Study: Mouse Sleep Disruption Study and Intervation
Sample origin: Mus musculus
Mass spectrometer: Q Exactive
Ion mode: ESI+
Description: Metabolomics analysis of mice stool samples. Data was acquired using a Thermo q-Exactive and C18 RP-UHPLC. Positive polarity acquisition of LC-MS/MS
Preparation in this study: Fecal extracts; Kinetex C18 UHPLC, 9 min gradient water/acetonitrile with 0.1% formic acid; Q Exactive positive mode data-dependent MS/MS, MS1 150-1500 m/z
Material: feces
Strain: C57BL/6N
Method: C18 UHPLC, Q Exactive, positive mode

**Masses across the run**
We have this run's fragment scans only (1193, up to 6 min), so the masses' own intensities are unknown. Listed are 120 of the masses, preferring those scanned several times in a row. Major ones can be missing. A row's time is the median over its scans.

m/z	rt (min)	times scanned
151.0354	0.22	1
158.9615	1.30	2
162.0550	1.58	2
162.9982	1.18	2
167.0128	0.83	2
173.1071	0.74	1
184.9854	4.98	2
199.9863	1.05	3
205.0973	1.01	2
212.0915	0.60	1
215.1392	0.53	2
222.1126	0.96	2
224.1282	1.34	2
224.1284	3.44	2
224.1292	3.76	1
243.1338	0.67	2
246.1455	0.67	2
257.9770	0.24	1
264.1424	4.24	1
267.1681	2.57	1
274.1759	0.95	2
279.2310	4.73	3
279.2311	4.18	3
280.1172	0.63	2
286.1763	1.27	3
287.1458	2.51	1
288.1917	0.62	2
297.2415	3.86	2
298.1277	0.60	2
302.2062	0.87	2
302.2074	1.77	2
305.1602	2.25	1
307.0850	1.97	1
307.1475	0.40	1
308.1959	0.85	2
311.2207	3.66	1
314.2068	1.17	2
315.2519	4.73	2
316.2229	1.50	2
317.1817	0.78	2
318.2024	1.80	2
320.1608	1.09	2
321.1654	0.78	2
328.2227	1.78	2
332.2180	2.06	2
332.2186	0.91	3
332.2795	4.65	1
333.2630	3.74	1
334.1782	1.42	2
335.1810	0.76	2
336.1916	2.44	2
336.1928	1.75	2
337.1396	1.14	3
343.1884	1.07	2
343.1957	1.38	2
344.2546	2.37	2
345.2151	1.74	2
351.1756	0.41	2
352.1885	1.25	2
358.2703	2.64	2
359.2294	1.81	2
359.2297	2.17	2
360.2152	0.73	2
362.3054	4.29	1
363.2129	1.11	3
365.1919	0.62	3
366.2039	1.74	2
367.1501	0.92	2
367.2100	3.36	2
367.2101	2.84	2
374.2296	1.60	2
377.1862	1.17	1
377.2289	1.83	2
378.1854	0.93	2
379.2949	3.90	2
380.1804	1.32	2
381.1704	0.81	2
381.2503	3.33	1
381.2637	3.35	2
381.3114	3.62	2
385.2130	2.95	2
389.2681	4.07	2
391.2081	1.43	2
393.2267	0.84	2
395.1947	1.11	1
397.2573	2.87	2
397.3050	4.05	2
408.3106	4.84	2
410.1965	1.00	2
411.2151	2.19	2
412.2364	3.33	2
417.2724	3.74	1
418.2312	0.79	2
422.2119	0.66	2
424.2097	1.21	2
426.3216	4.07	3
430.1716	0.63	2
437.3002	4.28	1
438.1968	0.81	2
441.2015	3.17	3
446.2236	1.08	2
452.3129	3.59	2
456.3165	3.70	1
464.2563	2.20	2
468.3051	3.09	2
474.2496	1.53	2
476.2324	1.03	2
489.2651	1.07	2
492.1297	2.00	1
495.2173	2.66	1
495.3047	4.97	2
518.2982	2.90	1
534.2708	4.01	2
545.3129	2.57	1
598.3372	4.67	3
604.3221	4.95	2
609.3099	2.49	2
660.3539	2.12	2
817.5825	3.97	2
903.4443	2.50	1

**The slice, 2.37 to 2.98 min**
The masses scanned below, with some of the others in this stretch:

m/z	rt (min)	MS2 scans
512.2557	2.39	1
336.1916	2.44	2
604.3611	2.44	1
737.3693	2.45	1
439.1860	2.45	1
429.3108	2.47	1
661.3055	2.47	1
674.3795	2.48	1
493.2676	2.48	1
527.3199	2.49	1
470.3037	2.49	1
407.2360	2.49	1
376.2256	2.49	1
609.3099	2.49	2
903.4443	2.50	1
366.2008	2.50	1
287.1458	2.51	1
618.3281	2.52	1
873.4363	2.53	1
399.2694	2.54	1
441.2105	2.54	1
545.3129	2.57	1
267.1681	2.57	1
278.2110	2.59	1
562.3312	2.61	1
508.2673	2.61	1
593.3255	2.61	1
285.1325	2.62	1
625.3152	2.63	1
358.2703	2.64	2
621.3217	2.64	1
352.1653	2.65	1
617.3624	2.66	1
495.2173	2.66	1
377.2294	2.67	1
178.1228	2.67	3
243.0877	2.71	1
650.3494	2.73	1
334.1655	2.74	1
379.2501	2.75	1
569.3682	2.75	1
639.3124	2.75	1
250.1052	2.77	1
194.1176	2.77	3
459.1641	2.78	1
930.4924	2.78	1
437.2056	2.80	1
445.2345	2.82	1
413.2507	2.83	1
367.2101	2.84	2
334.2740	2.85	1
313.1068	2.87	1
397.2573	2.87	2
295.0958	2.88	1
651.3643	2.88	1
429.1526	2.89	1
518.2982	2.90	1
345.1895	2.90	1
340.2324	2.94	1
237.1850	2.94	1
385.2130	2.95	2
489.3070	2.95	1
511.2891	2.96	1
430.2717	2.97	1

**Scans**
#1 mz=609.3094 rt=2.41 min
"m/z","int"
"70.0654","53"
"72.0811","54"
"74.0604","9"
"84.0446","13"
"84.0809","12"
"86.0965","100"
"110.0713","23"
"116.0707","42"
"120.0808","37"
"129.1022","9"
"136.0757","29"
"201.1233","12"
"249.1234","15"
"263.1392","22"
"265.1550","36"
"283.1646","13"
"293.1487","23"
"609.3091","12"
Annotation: By mass alone: 120.0808 C8H10N+, 116.0707 C5H10NO2+, 86.0965 C5H12N+, 84.0809 C5H10N+, 84.0446 C4H6NO+, 74.0604 C3H8NO+, 72.0811 C4H10N+, 70.0654 C4H8N+. Often a marker: 120.0808 (phenylalanine immonium), 86.0965 (leucine or isoleucine immonium), 70.0654 (proline immonium); isomers are possible.

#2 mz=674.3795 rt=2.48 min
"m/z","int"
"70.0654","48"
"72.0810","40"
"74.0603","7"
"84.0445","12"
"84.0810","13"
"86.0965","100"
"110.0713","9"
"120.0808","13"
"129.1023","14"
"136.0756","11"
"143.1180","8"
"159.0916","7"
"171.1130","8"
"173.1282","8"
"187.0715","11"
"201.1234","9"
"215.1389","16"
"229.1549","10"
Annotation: By mass alone: 159.0916 C10H11N2+, 120.0808 C8H10N+, 86.0965 C5H12N+, 84.0810 C5H10N+, 84.0445 C4H6NO+, 74.0603 C3H8NO+, 72.0810 C4H10N+, 70.0654 C4H8N+. Often a marker: 86.0965 (leucine or isoleucine immonium), 70.0654 (proline immonium); isomers are possible.

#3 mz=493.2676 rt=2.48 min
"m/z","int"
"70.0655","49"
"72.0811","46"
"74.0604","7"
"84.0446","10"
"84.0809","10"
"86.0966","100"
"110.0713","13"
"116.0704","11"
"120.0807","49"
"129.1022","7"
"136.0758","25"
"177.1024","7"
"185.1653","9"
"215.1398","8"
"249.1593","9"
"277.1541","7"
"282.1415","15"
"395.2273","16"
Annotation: Ion C24H37N4O7+, likely [M+H]+ of C24H36N4O7; structure open. Likely class: Polypeptides. A better scan would help confirm this.
Structure candidates for C24H36N4O7 [M+H]+, most likely first: CC(C)CC(NC(=O)C(N)C(C)C)C(=O)NC(CC(=O)O)C(=O)NC(Cc1ccccc1)C(=O)O (in silico): 0.12; none of these: 0.88
Peak assignments: 70.0655 C4H8N+; 72.0811 C4H10N+; 74.0604 C3H8NO+; 84.0446 C4H6NO+; 84.0809 C5H10N+; 86.0966 C5H12N+; 110.0713 C5H8N3+; 116.0704 C5H10NO2+; 120.0807 C8H10N+; 129.1022 C6H13N2O+; 136.0758 C8H10NO+; 177.1024 C10H13N2O+; 185.1653 C10H21N2O+; 215.1398 C10H19N2O3+; 249.1593 C14H21N2O2+; 277.1541 C15H21N2O3+; 395.2273 C19H31N4O5+ (C5H6O2 lost)

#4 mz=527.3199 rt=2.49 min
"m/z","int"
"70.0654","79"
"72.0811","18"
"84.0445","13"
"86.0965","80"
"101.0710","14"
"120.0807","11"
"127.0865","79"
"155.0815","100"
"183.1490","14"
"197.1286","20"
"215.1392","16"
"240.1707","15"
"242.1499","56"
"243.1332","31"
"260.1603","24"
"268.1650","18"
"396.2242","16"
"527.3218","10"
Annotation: Ion C24H43N6O7+, likely [M+H]+ of C24H42N6O7; structure open. Likely class: Polypeptides.
Peak assignments: 70.0654 C4H8N+; 72.0811 C4H10N+; 84.0445 C4H6NO+; 86.0965 C5H12N+; 101.0710 C4H9N2O+; 120.0807 C8H10N+; 127.0865 C6H11N2O+; 155.0815 C7H11N2O2+; 183.1490 C10H19N2O+; 197.1286 C10H17N2O2+; 215.1392 C10H19N2O3+; 240.1707 C12H22N3O2+; 242.1499 C11H20N3O3+; 243.1332 C11H19N2O4+; 260.1603 C11H22N3O4+; 268.1650 C13H22N3O3+; 396.2242 C18H30N5O5+; 527.3218 C24H43N6O7+ precursor

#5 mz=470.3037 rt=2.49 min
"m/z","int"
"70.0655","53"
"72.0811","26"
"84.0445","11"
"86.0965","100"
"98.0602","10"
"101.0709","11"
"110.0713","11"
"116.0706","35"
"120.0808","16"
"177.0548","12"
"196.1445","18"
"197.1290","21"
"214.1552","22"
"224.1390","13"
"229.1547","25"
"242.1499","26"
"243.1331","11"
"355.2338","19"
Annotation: By mass alone: 120.0808 C8H10N+, 116.0706 C5H10NO2+, 101.0709 C4H9N2O+, 86.0965 C5H12N+, 84.0445 C4H6NO+, 72.0811 C4H10N+, 70.0655 C4H8N+. Often a marker: 120.0808 (phenylalanine immonium), 86.0965 (leucine or isoleucine immonium), 70.0655 (proline immonium); isomers are possible.

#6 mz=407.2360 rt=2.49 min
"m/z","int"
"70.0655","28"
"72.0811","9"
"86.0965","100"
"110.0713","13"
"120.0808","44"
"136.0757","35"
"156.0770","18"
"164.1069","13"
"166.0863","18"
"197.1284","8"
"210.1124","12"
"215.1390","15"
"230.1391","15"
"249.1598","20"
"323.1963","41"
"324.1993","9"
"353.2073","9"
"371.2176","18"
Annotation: Tentative composition C18H35N2O8+. A better scan would help confirm this.
Peak assignments: 70.0655 C4H8N+; 72.0811 C4H10N+; 86.0965 C5H12N+; 120.0808 C8H10N+; 136.0757 C8H10NO+; 164.1069 C10H14NO+; 166.0863 C9H12NO2+; 197.1284 C10H17N2O2+; 210.1124 C11H16NO3+; 215.1390 C10H19N2O3+; 230.1391 C11H20NO4+; 323.1963 C17H27N2O4+; 353.2073 C18H29N2O5+ (3 H2O lost); 371.2176 C18H31N2O6+ (2 H2O lost)

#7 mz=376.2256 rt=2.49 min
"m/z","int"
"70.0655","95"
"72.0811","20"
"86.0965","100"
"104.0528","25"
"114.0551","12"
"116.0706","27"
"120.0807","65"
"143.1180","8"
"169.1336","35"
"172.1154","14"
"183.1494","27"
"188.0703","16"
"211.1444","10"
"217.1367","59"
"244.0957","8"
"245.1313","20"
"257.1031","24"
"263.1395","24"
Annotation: Ion C20H30N3O4+, likely [M+H]+ of C20H29N3O4; structure open.
Peak assignments: 70.0655 C4H8N+; 72.0811 C4H10N+; 86.0965 C5H12N+; 114.0551 C5H8NO2+; 116.0706 C5H10NO2+; 120.0807 C8H10N+; 143.1180 C7H15N2O+; 169.1336 C9H17N2O+; 183.1494 C10H19N2O+; 188.0703 C11H10NO2+; 211.1444 C11H19N2O2+; 244.0957 C14H14NO3+; 245.1313 C19H17+; 257.1031 C15H15NO3+•; 263.1395 C14H19N2O3+

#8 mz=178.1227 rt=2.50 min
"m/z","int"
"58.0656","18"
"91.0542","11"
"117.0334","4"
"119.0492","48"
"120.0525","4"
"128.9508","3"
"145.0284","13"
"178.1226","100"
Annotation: Ion C11H16NO+, likely [M]+ of C11H16NO; structure open. A better scan would help confirm this.
Structure candidates for C11H16NO [M]+, most likely first: (3-formylphenyl)methyl-trimethylazanium, C[N+](C)(C)Cc1cccc(C=O)c1: 0.23; trimethyl(phenacyl)azanium, C[N+](C)(C)CC(=O)c1ccccc1: 0.13; (2-formylphenyl)methyl-trimethylazanium, C[N+](C)(C)Cc1ccccc1C=O: 0.08; (4-formylphenyl)methyl-trimethylazanium, C[N+](C)(C)Cc1ccc(C=O)cc1: 0.03; none of these: 0.53
Peak assignments: 58.0656 C3H8N+; 91.0542 C7H7+ (C4H9NO lost); 119.0492 C8H7O+ (C3H9N lost); 178.1226 C11H16NO+ precursor

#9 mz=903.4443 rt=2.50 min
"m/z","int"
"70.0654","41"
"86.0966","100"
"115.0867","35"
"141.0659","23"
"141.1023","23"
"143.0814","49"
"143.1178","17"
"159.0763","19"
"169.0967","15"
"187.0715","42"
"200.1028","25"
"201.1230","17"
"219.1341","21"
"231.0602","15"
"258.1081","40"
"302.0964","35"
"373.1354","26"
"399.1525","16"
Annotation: By mass alone: 115.0867 C5H11N2O+, 86.0966 C5H12N+, 70.0654 C4H8N+. Often a marker: 86.0966 (leucine or isoleucine immonium), 70.0654 (proline immonium); isomers are possible.

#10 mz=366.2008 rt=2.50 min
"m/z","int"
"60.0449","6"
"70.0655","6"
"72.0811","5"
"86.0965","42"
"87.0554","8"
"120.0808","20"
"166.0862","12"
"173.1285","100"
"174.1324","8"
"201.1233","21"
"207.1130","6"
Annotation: Tentatively Ser-Leu-Phe, CC(C)CC(NC(=O)C(N)CO)C(=O)NC(Cc1ccccc1)C(=O)O or a related isomer (C18H27N3O5, [M+H]+). Likely class: Polypeptides.
Structure candidates for C18H27N3O5 [M+H]+, most likely first: Ser-Leu-Phe, CC(C)CC(NC(=O)C(N)CO)C(=O)NC(Cc1ccccc1)C(=O)O: 0.26; Ser-Ile-Phe, CCC(C)C(NC(=O)C(N)CO)C(=O)NC(Cc1ccccc1)C(=O)O: 0.07; none of these: 0.67
Peak assignments: 60.0449 C2H6NO+; 70.0655 C4H8N+; 72.0811 C4H10N+; 86.0965 C5H12N+; 87.0554 C3H7N2O+; 120.0808 C8H10N+; 166.0862 C9H12NO2+; 173.1285 C8H17N2O2+; 201.1233 C9H17N2O3+; 207.1130 C11H15N2O2+

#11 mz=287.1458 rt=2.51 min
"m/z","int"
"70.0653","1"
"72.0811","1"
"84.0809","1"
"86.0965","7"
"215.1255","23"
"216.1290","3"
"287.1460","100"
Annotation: By mass alone: 86.0965 C5H12N+, 72.0811 C4H10N+, 70.0653 C4H8N+. Often a marker: 86.0965 (leucine or isoleucine immonium); isomers are possible.

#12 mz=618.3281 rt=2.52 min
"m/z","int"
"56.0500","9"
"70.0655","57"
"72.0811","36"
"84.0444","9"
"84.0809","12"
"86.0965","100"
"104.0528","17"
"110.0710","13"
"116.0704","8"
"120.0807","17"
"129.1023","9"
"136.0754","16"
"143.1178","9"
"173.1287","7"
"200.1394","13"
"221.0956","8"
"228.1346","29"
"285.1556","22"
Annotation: By mass alone: 120.0807 C8H10N+, 116.0704 C5H10NO2+, 86.0965 C5H12N+, 84.0809 C5H10N+, 84.0444 C4H6NO+, 72.0811 C4H10N+, 70.0655 C4H8N+, 56.0500 C3H6N+. Often a marker: 120.0807 (phenylalanine immonium), 86.0965 (leucine or isoleucine immonium), 70.0655 (proline immonium); isomers are possible.

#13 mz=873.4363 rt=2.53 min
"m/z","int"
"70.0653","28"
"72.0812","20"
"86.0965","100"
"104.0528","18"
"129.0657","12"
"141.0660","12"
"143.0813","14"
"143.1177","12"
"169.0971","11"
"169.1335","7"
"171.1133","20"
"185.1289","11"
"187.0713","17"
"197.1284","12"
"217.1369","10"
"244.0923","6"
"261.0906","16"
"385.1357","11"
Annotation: Tentative composition C36H61N10O15+.
Peak assignments: 70.0653 C4H8N+; 72.0812 C4H10N+; 86.0965 C5H12N+; 129.0657 C5H9N2O2+; 141.0660 C6H9N2O2+; 143.0813 C6H11N2O2+; 143.1177 C7H15N2O+; 169.0971 C8H13N2O2+; 169.1335 C9H17N2O+; 171.1133 C8H15N2O2+; 185.1289 C9H17N2O2+; 197.1284 C10H17N2O2+; 244.0923 C9H14N3O5+

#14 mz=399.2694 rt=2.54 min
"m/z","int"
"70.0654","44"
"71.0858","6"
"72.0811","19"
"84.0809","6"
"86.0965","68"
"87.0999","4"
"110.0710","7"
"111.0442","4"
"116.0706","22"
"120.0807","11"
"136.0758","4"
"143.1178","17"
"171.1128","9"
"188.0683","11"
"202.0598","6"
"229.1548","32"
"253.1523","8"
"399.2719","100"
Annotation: By mass alone: 120.0807 C8H10N+, 116.0706 C5H10NO2+, 86.0965 C5H12N+, 84.0809 C5H10N+, 72.0811 C4H10N+, 71.0858 C5H11+, 70.0654 C4H8N+. Often a marker: 120.0807 (phenylalanine immonium), 86.0965 (leucine or isoleucine immonium), 70.0654 (proline immonium); isomers are possible.

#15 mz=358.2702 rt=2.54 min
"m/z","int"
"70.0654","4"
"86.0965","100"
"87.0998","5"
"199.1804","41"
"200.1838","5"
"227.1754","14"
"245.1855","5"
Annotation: Ion C18H36N3O4+, likely [M+H]+ of C18H35N3O4; structure open.
Structure candidates for C18H35N3O4 [M+H]+, most likely first: Leu-leu-leu, CC(C)CC(N)C(=O)NC(CC(C)C)C(=O)NC(CC(C)C)C(=O)O: 0.15; Ile-Ile-Ile, CCC(C)C(N)C(=O)NC(C(=O)NC(C(=O)O)C(C)CC)C(C)CC: 0.04; none of these: 0.81
Peak assignments: 70.0654 C4H8N+; 86.0965 C5H12N+; 199.1804 C11H23N2O+; 227.1754 C12H23N2O2+; 245.1855 C12H25N2O3+

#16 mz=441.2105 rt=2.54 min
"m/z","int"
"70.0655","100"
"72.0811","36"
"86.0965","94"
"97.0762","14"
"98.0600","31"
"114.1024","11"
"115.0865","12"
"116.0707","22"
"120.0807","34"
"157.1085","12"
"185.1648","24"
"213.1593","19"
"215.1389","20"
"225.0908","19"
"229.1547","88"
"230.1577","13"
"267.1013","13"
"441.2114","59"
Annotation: Tentatively Phe-Gln-Phe, NC(=O)CCC(NC(=O)C(N)Cc1ccccc1)C(=O)NC(Cc1ccccc1)C(=O)O or a related isomer (C23H28N4O5, [M+H]+). A better scan would help confirm this.
Peak assignments: 70.0655 C4H8N+; 72.0811 C4H10N+; 86.0965 C5H12N+; 97.0762 C5H9N2+; 98.0600 C5H8NO+; 114.1024 C5H12N3+; 115.0865 C5H11N2O+; 116.0707 C5H10NO2+; 120.0807 C8H10N+; 157.1085 C6H13N4O+; 185.1648 C10H21N2O+; 213.1593 C11H21N2O2+; 215.1389 C10H19N2O3+; 225.0908 C15H13O2+; 229.1547 C11H21N2O3+; 267.1013 C17H15O3+; 441.2114 C23H29N4O5+ precursor

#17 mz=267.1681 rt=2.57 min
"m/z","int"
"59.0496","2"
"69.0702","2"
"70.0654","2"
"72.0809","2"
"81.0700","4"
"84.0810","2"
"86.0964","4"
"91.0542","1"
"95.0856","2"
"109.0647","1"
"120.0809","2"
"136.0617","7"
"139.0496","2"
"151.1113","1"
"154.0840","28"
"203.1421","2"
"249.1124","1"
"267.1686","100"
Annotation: Ion C12H24N2NaO3+, likely [M+Na]+ of C12H24N2O3; structure open. Likely class: Carboxylic acids and derivatives. A better scan would help confirm this.
Structure candidates for C12H24N2O3 [M+Na]+, most likely first: Isoleucylisoleucine, CCC(C)C(N)C(=O)NC(C(=O)O)C(C)CC: 0.05; H-Ile-Leu-OH, CCC(C)C(N)C(=O)NC(CC(C)C)C(=O)O: 0.03; Leucylleucine, CC(C)CC(N)C(=O)NC(CC(C)C)C(=O)O: 0.03; none of these: 0.89
Peak assignments: 59.0496 C3H7O+; 69.0702 C5H9+; 70.0654 C4H8N+; 72.0809 C4H10N+; 81.0700 C6H9+; 84.0810 C5H10N+; 86.0964 C5H12N+; 91.0542 C7H7+; 95.0856 C7H11+; 109.0647 C7H9O+; 120.0809 C8H10N+; 151.1113 C10H15O+; 154.0840 C6H13NNaO2+; 267.1686 C12H24N2NaO3+ precursor

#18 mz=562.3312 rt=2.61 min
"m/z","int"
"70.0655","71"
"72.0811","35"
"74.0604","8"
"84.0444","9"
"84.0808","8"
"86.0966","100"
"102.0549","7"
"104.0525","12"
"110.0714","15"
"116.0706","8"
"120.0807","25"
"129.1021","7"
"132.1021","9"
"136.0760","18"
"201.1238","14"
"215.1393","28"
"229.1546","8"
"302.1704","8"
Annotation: By mass alone: 120.0807 C8H10N+, 116.0706 C5H10NO2+, 102.0549 C4H8NO2+, 86.0966 C5H12N+, 84.0808 C5H10N+, 84.0444 C4H6NO+, 74.0604 C3H8NO+, 72.0811 C4H10N+, 70.0655 C4H8N+. Often a marker: 120.0807 (phenylalanine immonium), 86.0966 (leucine or isoleucine immonium), 70.0655 (proline immonium); isomers are possible.

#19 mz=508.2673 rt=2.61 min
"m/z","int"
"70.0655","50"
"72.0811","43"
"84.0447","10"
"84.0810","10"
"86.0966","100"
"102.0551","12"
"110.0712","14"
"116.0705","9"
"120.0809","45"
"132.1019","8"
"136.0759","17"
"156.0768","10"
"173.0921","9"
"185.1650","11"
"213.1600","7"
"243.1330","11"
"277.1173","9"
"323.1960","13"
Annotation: By mass alone: 120.0809 C8H10N+, 116.0705 C5H10NO2+, 102.0551 C4H8NO2+, 86.0966 C5H12N+, 84.0810 C5H10N+, 84.0447 C4H6NO+, 72.0811 C4H10N+, 70.0655 C4H8N+. Often a marker: 120.0809 (phenylalanine immonium), 86.0966 (leucine or isoleucine immonium), 70.0655 (proline immonium); isomers are possible.

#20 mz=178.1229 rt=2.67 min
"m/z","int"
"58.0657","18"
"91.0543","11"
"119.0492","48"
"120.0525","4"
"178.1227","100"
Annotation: The ion is C11H16NO+. Likely class: Benzene and substituted derivatives.
Structure candidates for C11H16NO [M]+, most likely first: (3-formylphenyl)methyl-trimethylazanium, C[N+](C)(C)Cc1cccc(C=O)c1: 0.18; (2-formylphenyl)methyl-trimethylazanium, C[N+](C)(C)Cc1ccccc1C=O: 0.18; trimethyl(phenacyl)azanium, C[N+](C)(C)CC(=O)c1ccccc1: 0.16; (4-formylphenyl)methyl-trimethylazanium, C[N+](C)(C)Cc1ccc(C=O)cc1: 0.04; none of these: 0.44
Peak assignments: 58.0657 C3H8N+; 91.0543 C7H7+ (C4H9NO lost); 119.0492 C8H7O+ (C3H9N lost); 178.1227 C11H16NO+ precursor

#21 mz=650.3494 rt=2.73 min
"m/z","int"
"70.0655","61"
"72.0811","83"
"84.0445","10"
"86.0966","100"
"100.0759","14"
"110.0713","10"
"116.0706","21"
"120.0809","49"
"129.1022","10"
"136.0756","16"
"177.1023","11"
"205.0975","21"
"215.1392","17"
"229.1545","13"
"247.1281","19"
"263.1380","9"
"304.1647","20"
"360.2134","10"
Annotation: By mass alone: 120.0809 C8H10N+, 116.0706 C5H10NO2+, 86.0966 C5H12N+, 84.0445 C4H6NO+, 72.0811 C4H10N+, 70.0655 C4H8N+. Often a marker: 120.0809 (phenylalanine immonium), 86.0966 (leucine or isoleucine immonium), 70.0655 (proline immonium); isomers are possible.

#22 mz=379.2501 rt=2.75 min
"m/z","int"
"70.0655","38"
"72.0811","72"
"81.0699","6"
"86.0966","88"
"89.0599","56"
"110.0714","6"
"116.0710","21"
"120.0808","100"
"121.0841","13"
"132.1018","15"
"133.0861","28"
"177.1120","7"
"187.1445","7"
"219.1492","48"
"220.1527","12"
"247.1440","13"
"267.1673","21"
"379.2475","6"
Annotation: By mass alone: 120.0808 C8H10N+, 116.0710 C5H10NO2+, 89.0599 C4H9O2+, 86.0966 C5H12N+, 81.0699 C6H9+, 72.0811 C4H10N+, 70.0655 C4H8N+. Often a marker: 120.0808 (phenylalanine immonium), 89.0599 (polyethylene glycol unit), 86.0966 (leucine or isoleucine immonium); isomers are possible.

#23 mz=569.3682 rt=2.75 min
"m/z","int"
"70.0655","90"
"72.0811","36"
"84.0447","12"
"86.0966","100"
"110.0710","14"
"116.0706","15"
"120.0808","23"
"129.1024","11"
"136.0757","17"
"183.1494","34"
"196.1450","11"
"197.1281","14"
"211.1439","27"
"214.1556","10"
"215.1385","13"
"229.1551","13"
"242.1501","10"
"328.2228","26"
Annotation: Ion C27H49N6O7+, likely [M+H]+ of C27H48N6O7; structure open.
Peak assignments: 70.0655 C4H8N+; 72.0811 C4H10N+; 84.0447 C4H6NO+; 86.0966 C5H12N+; 110.0710 C5H8N3+; 116.0706 C5H10NO2+; 120.0808 C8H10N+; 129.1024 C6H13N2O+; 136.0757 C8H10NO+; 183.1494 C10H19N2O+; 196.1450 C10H18N3O+; 197.1281 C10H17N2O2+; 211.1439 C11H19N2O2+; 214.1556 C10H20N3O2+; 215.1385 C10H19N2O3+; 229.1551 C11H21N2O3+; 242.1501 C11H20N3O3+; 328.2228 C16H30N3O4+

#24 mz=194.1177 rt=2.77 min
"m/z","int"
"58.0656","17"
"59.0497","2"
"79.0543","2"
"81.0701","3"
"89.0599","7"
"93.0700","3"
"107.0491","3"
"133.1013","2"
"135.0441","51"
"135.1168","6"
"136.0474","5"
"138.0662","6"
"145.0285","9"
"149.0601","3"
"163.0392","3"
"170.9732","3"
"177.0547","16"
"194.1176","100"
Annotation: The ion is C11H16NO2+.
Structure candidates for C11H16NO2 [M]+, most likely first: (4-carboxyphenyl)methyl-trimethylazanium, C[N+](C)(C)Cc1ccc(C(=O)O)cc1: 0.15; none of these: 0.85
Peak assignments: 58.0656 C3H8N+; 59.0497 C3H7O+; 79.0543 C6H7+; 81.0701 C6H9+; 93.0700 C7H9+; 107.0491 C7H7O+ (C4H9NO lost); 133.1013 C10H13+ (CH3NO2 lost); 135.0441 C8H7O2+ (C3H9N lost); 135.1168 C10H15+ (CHNO2 lost); 149.0601 C9H9O2+ (C2H7N lost); 194.1176 C11H16NO2+ precursor

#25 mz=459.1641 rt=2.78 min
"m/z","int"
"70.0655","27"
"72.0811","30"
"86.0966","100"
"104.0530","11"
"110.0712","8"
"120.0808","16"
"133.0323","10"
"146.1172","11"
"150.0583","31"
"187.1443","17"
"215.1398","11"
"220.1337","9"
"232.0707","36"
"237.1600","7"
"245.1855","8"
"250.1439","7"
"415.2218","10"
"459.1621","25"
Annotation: By mass alone: 120.0808 C8H10N+, 86.0966 C5H12N+, 72.0811 C4H10N+, 70.0655 C4H8N+. Often a marker: 120.0808 (phenylalanine immonium), 86.0966 (leucine or isoleucine immonium), 70.0655 (proline immonium); isomers are possible.

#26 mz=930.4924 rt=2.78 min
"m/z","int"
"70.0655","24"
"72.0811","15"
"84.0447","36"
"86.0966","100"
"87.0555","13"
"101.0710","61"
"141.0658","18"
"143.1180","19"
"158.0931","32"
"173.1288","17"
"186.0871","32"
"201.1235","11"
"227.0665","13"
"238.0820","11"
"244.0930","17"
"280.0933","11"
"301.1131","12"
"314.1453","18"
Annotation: By mass alone: 101.0710 C4H9N2O+, 87.0555 C3H7N2O+, 86.0966 C5H12N+, 84.0447 C4H6NO+, 72.0811 C4H10N+, 70.0655 C4H8N+. Often a marker: 86.0966 (leucine or isoleucine immonium), 84.0447 (glutamate or glutamine fragment), 70.0655 (proline immonium); isomers are possible.

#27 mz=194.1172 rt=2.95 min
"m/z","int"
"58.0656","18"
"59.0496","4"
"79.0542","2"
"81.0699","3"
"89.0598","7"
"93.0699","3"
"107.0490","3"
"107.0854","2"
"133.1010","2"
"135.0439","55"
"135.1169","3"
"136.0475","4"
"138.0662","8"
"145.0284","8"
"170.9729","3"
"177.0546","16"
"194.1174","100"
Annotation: The ion is C11H16NO2+.
Structure candidates for C11H16NO2 [M]+, most likely first: (4-carboxyphenyl)methyl-trimethylazanium, C[N+](C)(C)Cc1ccc(C(=O)O)cc1: 0.15; none of these: 0.85
Peak assignments: 58.0656 C3H8N+; 59.0496 C3H7O+; 79.0542 C6H7+; 81.0699 C6H9+; 93.0699 C7H9+; 107.0490 C7H7O+ (C4H9NO lost); 107.0854 C8H11+ (C3H5NO2 lost); 133.1010 C10H13+ (CH3NO2 lost); 135.0439 C8H7O2+ (C3H9N lost); 135.1169 C10H15+ (CHNO2 lost); 194.1174 C11H16NO2+ precursor

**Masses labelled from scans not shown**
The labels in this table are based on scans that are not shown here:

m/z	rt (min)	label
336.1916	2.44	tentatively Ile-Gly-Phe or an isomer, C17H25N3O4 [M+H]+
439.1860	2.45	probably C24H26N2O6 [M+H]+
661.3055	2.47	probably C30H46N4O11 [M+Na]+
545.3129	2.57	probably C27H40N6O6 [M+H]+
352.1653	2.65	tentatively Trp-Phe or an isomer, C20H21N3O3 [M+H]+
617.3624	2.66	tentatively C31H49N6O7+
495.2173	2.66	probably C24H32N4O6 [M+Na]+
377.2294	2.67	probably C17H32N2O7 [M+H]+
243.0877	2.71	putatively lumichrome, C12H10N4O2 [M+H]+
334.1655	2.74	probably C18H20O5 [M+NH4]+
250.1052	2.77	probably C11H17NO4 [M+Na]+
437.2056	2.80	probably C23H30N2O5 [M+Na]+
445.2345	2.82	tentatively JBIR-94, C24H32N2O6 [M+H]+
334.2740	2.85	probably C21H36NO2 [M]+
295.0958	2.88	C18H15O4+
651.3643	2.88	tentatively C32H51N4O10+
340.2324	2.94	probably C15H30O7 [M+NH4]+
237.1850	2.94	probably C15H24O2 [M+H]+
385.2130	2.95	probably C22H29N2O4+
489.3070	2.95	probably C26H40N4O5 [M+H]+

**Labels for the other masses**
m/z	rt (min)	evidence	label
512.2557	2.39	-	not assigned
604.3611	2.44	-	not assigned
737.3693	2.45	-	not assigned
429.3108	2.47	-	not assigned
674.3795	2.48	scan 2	not assigned
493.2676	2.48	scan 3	probably C24H36N4O7 [M+H]+
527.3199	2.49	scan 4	probably C24H42N6O7 [M+H]+
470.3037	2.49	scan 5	not assigned
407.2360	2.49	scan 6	tentatively C18H35N2O8+
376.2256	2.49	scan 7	probably C20H29N3O4 [M+H]+
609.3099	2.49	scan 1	not assigned
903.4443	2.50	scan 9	not assigned
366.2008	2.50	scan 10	tentatively Ser-Leu-Phe or an isomer, C18H27N3O5 [M+H]+
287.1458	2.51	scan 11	not assigned
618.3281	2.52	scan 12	not assigned
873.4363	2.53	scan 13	tentatively C36H61N10O15+
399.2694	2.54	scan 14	not assigned
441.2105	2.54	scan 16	tentatively Phe-Gln-Phe or an isomer, C23H28N4O5 [M+H]+
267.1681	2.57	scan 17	probably C12H24N2O3 [M+Na]+
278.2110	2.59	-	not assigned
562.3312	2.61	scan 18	not assigned
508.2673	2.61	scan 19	not assigned
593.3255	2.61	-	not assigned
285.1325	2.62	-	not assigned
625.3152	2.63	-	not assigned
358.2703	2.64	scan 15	probably C18H35N3O4 [M+H]+
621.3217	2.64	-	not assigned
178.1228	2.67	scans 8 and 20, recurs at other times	probably C11H16NO [M]+ (perhaps background, or a peak's tail)
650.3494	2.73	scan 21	not assigned
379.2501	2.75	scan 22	not assigned
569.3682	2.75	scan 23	probably C27H48N6O7 [M+H]+
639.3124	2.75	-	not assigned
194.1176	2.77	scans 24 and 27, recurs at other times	C11H16NO2+ (perhaps background, or a peak's tail)
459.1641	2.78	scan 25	not assigned
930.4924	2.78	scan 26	not assigned
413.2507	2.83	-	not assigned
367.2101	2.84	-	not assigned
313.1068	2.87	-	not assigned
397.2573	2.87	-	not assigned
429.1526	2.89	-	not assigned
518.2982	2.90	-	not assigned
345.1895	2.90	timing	probably [M+Na]+ of the molecule that gives 340.2324 (C15H30O7)
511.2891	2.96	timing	probably [M+Na]+ of the molecule that gives 489.3070 (C26H40N4O5)
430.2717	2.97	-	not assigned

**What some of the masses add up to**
- At 2.94 min, 2 masses probably come from one molecule, C15H30O7: 340.2324 [M+NH4]+ and 345.1895 [M+Na]+.
- At 2.95 min, 2 masses probably come from one molecule, C26H40N4O5: 489.3070 [M+H]+ and 511.2891 [M+Na]+.